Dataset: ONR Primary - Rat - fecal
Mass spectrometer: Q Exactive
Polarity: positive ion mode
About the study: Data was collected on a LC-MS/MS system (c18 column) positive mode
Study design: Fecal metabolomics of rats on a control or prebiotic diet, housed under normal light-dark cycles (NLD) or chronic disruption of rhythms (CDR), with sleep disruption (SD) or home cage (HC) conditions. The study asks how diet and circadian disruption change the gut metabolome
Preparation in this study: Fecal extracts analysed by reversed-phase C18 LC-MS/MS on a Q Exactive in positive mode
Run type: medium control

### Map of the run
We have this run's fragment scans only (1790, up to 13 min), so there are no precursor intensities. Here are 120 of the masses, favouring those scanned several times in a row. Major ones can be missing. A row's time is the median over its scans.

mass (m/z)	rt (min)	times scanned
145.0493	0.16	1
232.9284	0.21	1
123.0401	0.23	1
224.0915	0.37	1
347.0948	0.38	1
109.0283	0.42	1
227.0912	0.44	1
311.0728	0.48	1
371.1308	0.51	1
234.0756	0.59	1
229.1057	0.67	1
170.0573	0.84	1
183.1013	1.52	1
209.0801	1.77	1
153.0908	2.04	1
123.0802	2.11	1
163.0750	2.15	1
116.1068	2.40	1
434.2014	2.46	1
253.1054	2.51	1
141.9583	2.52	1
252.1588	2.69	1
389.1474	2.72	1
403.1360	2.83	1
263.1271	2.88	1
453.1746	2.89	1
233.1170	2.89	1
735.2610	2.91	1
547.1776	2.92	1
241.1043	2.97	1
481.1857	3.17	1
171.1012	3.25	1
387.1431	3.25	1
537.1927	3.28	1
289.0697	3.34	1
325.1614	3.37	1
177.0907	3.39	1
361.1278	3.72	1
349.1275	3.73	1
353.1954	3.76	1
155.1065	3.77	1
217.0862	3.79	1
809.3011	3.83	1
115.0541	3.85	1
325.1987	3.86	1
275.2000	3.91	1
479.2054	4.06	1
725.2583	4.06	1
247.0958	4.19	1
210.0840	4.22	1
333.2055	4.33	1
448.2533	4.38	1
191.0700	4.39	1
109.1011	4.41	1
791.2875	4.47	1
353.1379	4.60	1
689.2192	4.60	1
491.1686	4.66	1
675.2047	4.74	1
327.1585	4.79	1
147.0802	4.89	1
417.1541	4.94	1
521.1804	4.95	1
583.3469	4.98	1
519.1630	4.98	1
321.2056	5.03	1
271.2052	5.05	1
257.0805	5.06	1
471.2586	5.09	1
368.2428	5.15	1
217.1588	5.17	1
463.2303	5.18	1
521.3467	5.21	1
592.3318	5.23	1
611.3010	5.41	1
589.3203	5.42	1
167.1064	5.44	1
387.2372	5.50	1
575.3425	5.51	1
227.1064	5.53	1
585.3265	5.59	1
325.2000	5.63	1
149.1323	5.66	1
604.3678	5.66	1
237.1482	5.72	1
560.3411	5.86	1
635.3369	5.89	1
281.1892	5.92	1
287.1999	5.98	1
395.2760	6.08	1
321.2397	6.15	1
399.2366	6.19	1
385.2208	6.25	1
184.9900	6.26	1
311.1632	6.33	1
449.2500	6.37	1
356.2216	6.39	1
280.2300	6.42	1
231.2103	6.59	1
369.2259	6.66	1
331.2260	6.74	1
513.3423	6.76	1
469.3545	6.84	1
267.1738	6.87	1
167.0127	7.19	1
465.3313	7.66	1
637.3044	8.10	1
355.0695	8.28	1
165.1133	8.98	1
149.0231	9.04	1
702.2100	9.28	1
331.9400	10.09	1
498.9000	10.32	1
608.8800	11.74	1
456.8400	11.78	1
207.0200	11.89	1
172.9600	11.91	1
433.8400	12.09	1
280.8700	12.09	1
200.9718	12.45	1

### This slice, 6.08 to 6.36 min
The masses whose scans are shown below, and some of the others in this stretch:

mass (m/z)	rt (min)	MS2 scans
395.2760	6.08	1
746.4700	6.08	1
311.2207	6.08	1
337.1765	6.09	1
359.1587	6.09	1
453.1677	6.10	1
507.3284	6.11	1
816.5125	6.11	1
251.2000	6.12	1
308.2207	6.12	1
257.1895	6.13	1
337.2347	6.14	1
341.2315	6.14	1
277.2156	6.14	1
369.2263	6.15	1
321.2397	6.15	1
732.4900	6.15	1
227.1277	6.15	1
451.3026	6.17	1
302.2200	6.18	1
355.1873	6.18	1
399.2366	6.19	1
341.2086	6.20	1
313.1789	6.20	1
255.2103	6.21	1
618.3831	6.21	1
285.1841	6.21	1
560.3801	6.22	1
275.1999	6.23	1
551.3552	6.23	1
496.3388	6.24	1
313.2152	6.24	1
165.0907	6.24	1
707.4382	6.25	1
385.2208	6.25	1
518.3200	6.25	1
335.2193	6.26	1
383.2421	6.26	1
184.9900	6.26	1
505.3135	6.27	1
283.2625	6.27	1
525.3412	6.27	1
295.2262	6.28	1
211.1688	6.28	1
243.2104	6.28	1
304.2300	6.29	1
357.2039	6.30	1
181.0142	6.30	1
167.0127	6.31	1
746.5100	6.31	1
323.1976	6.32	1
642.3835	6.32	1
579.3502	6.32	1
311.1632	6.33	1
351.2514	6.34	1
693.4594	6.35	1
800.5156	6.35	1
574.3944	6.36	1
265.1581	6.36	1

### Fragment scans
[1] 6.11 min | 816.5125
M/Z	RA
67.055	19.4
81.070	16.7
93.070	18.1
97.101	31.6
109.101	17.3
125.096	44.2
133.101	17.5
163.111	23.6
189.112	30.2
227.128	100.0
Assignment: Best ion formula, uncertain: C42H74NO14+. Confidence 0.63.

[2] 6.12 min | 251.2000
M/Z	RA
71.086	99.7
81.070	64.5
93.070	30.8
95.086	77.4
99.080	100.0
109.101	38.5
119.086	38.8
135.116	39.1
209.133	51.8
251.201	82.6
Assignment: Composition C16H27O2+; not identified further. Confidence 1.00.

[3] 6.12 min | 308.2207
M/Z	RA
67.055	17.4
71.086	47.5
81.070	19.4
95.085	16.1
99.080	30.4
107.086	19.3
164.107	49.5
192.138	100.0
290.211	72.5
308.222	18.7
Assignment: Composition C18H30NO3+; not identified further. Confidence 0.99.

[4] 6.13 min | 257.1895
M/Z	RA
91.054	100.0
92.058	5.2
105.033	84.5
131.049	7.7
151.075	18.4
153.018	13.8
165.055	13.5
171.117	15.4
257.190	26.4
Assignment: Composition C18H25O+; not identified further. Confidence 0.98.

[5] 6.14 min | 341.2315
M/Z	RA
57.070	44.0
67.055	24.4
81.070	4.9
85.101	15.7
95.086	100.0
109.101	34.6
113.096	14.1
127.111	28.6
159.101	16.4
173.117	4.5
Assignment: Best ion formula, uncertain: C19H33O5+. Confidence 0.51.

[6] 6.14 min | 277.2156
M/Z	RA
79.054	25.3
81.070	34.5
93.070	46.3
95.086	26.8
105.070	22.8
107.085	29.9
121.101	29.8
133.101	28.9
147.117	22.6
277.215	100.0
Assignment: Composition C18H29O2+; not identified further. Confidence 1.00.

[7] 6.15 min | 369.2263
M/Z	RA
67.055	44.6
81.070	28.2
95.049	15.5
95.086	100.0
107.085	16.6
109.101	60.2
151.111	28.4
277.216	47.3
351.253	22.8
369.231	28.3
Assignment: Small ions: 151.111 C10H15O+, 109.101 C8H13+, 95.086 C7H11+, 81.070 C6H9+, 67.055 C5H7+. Ranked ion formulas (unconfirmed): C20H33O6+, score 0.85.

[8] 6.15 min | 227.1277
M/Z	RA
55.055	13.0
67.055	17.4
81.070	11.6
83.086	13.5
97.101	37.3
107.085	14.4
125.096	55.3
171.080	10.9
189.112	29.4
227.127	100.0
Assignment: Composition C12H19O4+; not identified further. Confidence 0.99.

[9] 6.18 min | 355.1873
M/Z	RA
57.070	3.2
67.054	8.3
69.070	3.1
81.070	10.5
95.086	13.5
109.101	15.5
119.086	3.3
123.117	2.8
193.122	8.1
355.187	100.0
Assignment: Likely formula C20H28O4 ([M+Na]+, ion C20H28NaO4+). Confidence 0.94.

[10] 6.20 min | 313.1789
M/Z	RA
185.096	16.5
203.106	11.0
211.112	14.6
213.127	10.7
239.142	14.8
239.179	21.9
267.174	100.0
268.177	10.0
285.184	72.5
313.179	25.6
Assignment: Composition C20H25O3+; not identified further. Confidence 1.00.

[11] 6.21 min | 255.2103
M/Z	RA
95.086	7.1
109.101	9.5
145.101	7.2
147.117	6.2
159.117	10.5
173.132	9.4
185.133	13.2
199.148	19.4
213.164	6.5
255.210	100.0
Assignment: Composition C19H27+; not identified further. Confidence 1.00.

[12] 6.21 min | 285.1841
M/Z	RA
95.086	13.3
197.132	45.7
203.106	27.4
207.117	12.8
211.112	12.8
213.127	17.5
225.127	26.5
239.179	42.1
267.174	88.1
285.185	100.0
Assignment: Composition C19H25O2+; not identified further. Confidence 1.00.

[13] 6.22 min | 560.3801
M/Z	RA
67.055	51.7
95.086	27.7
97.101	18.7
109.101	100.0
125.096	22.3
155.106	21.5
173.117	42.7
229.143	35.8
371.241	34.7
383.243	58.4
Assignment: Best ion formula, uncertain: C29H54NO9+.

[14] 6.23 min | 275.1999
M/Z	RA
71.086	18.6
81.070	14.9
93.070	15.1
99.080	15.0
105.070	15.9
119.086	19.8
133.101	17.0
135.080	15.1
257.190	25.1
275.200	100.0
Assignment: Composition C18H27O2+; not identified further. Confidence 1.00.

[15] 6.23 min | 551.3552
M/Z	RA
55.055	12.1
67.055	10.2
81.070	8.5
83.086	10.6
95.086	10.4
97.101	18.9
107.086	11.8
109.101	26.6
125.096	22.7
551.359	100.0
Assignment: Small ions: 125.096 C8H13O+, 109.101 C8H13+, 107.086 C8H11+, 97.101 C7H13+, 55.055 C4H7+.

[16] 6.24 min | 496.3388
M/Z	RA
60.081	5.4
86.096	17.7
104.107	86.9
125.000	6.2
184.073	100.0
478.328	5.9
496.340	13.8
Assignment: [M+H]+ of LPC 16:0, C24H50NO7P (rule-based lipid annotation). The spectrum gives chain length, not branching or attachment site.

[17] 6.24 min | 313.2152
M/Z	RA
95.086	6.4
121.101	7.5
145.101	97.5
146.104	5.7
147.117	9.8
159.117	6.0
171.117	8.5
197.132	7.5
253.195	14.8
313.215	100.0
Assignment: Composition C21H29O2+; not identified further. Confidence 0.99.

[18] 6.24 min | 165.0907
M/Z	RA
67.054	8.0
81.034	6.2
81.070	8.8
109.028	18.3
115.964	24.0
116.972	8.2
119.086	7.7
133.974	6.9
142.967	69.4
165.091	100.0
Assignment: Losses from the precursor: CH2O2 to 119.086, C4H8 to 109.028. Composition C10H13O2+; not identified further. A better scan would help confirm this.

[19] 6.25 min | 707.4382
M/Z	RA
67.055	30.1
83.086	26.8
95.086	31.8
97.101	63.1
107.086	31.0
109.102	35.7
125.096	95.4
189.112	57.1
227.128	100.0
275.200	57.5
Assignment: Small ions: 125.096 C8H13O+, 109.102 C8H13+, 107.086 C8H11+, 97.101 C7H13+, 95.086 C7H11+. Ranked ion formulas (unconfirmed): C38H64N2O8P+, score 0.12.

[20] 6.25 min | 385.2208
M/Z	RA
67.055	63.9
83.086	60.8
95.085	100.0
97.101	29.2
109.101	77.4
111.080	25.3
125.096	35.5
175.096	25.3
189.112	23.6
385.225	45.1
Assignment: Small ions: 125.096 C8H13O+, 109.101 C8H13+, 95.085 C7H11+, 83.086 C6H11+, 67.055 C5H7+. Ranked ion formulas (unconfirmed): C20H33O7+, score 0.79.

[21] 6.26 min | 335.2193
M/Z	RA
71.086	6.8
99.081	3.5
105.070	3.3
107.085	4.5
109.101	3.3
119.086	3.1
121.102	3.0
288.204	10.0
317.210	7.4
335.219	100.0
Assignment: Losses from the precursor: H2O to 317.210. Best ion formula, uncertain: C18H32NaO4+. The call may need more than this one scan. Confidence 0.68.

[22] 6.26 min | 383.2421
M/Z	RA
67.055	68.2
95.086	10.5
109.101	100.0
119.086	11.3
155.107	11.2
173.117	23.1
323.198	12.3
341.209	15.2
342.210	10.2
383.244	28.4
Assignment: Small ions: 173.117 C9H17O3+, 155.107 C9H15O2+, 119.086 C9H11+, 109.101 C8H13+, 67.055 C5H7+. Ranked ion formulas (unconfirmed): C21H35O6+, score 0.67.

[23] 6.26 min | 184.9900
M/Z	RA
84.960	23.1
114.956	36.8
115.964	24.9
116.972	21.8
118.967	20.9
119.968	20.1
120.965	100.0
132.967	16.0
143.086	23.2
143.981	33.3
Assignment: Reads as inorganic or metal-containing ion. Confidence 0.80.

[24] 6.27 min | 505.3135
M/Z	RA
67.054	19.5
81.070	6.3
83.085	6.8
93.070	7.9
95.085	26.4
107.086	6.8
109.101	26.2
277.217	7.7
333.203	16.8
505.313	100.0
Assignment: Likely formula C24H50O8 ([M+K]+, ion C24H50KO8+). Another ion of the same compound would help confirm this. Confidence 0.71.

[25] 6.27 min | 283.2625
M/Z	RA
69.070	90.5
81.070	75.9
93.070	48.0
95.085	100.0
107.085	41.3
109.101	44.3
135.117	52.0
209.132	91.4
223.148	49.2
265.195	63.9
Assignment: Likely formula C18H34O2 ([M+H]+, ion C18H35O2+). Confidence 0.77.

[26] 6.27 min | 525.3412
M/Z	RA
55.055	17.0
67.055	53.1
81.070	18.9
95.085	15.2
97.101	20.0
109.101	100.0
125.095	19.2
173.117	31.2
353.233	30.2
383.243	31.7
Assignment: Small ions: 173.117 C9H17O3+, 109.101 C8H13+, 97.101 C7H13+, 81.070 C6H9+, 67.055 C5H7+. Ranked ion formulas (unconfirmed): C29H49O8+, score 0.85.

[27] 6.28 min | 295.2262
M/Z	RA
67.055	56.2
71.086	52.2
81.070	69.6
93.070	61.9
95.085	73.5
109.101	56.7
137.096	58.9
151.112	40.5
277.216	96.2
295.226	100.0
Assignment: Composition C18H31O3+; not identified further. Confidence 1.00.

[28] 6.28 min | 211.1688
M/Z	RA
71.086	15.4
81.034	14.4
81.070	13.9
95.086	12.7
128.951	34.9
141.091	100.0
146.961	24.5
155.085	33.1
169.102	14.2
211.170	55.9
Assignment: Composition C13H23O2+; not identified further. Confidence 0.98.

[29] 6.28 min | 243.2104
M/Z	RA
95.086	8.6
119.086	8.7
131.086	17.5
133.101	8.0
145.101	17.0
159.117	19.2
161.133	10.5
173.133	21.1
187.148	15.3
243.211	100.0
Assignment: Composition C18H27+; not identified further. Confidence 1.00.
Possible structures for C18H28O [M+H-H2O]+ (probability): 0.04 CCC=CCC=CCC=CC=CC(O)CC=CCC (in silico); 0.03 CCC=CCC=CC=CC(O)CC=CCC=CCC (in silico); 0.03 CCC=CCC=CCC=CCC=CC=CC(O)CC (in silico); 0.90 not listed

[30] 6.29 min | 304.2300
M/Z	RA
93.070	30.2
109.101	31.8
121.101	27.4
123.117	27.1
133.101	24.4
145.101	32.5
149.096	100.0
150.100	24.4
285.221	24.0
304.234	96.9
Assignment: Small ions: 93.070 C7H9+. Ranked ion formulas (unconfirmed): C16H34NO2S+, score 0.50. If right, neutral C16H33NO2S, [M+H]+.

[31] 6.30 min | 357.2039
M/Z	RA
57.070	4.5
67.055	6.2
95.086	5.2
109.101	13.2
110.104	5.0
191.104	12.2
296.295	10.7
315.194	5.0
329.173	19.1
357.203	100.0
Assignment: Losses from the precursor: C2H4 to 329.173, C2H2O to 315.194. Likely formula C20H30O4 ([M+Na]+, ion C20H30NaO4+). A better scan would help confirm this. Confidence 0.70.

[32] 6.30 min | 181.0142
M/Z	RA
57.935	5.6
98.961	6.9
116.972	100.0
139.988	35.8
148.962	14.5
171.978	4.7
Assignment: Reads as inorganic or metal-containing ion. Confidence 0.80.

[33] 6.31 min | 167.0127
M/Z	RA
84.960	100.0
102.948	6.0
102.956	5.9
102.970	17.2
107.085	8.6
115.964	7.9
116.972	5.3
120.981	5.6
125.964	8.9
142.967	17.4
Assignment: Reads as inorganic or metal-containing ion. Confidence 0.80.

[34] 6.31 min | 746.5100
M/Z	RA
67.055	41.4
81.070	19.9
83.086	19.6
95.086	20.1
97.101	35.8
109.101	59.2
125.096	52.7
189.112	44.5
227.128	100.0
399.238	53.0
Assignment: Small ions: 125.096 C8H13O+, 109.101 C8H13+, 97.101 C7H13+, 95.086 C7H11+, 67.055 C5H7+. Ranked ion formulas (unconfirmed): C43H73NO7P+, score 0.82. If right, neutral C43H72NO7P, [M+H]+.

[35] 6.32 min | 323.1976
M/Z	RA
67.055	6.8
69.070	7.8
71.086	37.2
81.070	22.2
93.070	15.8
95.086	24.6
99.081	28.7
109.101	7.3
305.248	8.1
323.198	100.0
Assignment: Best ion formula, uncertain: C20H28NaO2+. Confidence 0.79.
Possible structures for C20H28O2 [M+Na]+ (probability): 0.08 tebufelone, C#CCCCC(=O)c1cc(C(C)(C)C)c(O)c(C(C)(C)C)c1; 0.04 7-oxodehydroabietinol, CC(C)c1ccc2c(c1)C(=O)CC1C(C)(CO)CCCC21C; 0.88 not listed

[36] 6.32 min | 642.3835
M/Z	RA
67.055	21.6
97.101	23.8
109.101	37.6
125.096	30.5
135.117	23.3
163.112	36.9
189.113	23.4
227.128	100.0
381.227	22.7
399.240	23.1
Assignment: Likely formula C33H52O11 ([M+NH4]+, ion C33H56NO11+). Confidence 0.97.

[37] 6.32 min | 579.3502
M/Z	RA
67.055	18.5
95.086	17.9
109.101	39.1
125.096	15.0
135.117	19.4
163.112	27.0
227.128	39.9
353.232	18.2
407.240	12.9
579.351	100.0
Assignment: Likely formula C30H52O9 ([M+Na]+, ion C30H52NaO9+). Another ion of the same compound would help confirm this. Confidence 0.72.

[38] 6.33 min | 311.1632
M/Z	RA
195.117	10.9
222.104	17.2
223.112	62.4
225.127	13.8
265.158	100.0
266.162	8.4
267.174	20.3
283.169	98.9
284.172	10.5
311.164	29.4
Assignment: Composition C20H23O3+; not identified further. Confidence 0.97.

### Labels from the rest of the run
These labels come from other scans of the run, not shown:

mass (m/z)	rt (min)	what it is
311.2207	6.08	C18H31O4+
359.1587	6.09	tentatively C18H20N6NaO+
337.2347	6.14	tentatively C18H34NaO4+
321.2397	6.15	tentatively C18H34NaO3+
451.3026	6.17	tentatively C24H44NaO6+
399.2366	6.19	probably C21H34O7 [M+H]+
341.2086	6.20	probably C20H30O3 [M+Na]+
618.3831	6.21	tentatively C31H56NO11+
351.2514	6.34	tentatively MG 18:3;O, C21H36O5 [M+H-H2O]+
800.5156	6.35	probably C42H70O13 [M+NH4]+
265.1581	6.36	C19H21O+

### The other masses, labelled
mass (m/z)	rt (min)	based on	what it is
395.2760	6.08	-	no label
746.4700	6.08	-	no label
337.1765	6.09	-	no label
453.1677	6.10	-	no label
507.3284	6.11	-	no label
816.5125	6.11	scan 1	tentatively C42H74NO14+
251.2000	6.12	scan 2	C16H27O2+
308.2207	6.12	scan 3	C18H30NO3+
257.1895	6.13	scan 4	C18H25O+
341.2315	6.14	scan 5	tentatively C19H33O5+
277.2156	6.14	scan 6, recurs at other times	C18H29O2+ (perhaps background, or a peak's tail)
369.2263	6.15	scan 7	no label
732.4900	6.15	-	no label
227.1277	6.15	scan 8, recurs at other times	C12H19O4+ (perhaps background, or a peak's tail)
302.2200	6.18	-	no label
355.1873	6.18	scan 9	probably C20H28O4 [M+Na]+
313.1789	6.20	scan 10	C20H25O3+
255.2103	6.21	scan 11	C19H27+
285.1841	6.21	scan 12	C19H25O2+
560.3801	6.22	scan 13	tentatively C29H54NO9+
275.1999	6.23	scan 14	C18H27O2+
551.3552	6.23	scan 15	no label
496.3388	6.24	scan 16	LPC 16:0, C24H50NO7P [M+H]+
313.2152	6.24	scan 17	C21H29O2+
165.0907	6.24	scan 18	probably C10H13O2+
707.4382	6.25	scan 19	no label
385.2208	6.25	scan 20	no label
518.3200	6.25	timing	probably [M+Na]+ of the molecule that gives 496.3388 (LPC 16:0)
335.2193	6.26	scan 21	tentatively C18H32NaO4+
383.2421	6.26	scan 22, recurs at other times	no label (perhaps background, or a peak's tail)
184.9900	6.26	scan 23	probably an inorganic or metal-containing ion
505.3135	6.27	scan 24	probably C24H50O8 [M+K]+
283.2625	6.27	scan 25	probably C18H34O2 [M+H]+
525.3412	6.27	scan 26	no label
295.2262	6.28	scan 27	C18H31O3+
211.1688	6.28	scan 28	C13H23O2+
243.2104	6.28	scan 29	C18H27+
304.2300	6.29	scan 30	no label
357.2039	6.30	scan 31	probably C20H30O4 [M+Na]+
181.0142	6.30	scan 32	probably an inorganic or metal-containing ion
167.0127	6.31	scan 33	probably an inorganic or metal-containing ion
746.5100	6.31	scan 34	no label
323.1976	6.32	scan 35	tentatively C20H28NaO2+
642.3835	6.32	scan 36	probably C33H52O11 [M+NH4]+
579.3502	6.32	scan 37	probably C30H52O9 [M+Na]+
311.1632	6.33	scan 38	C20H23O3+
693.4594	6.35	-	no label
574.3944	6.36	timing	probably [M+NH4]+ of the molecule that gives 579.3502 (C30H52O9)

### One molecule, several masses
- At 6.24 min, 2 masses probably come from one molecule, LPC 16:0 (C24H50NO7P): 496.3388 [M+H]+ and 518.3200 [M+Na]+.
- At 6.32 min, 2 masses probably come from one molecule, C30H52O9: 579.3502 [M+Na]+ and 574.3944 [M+NH4]+.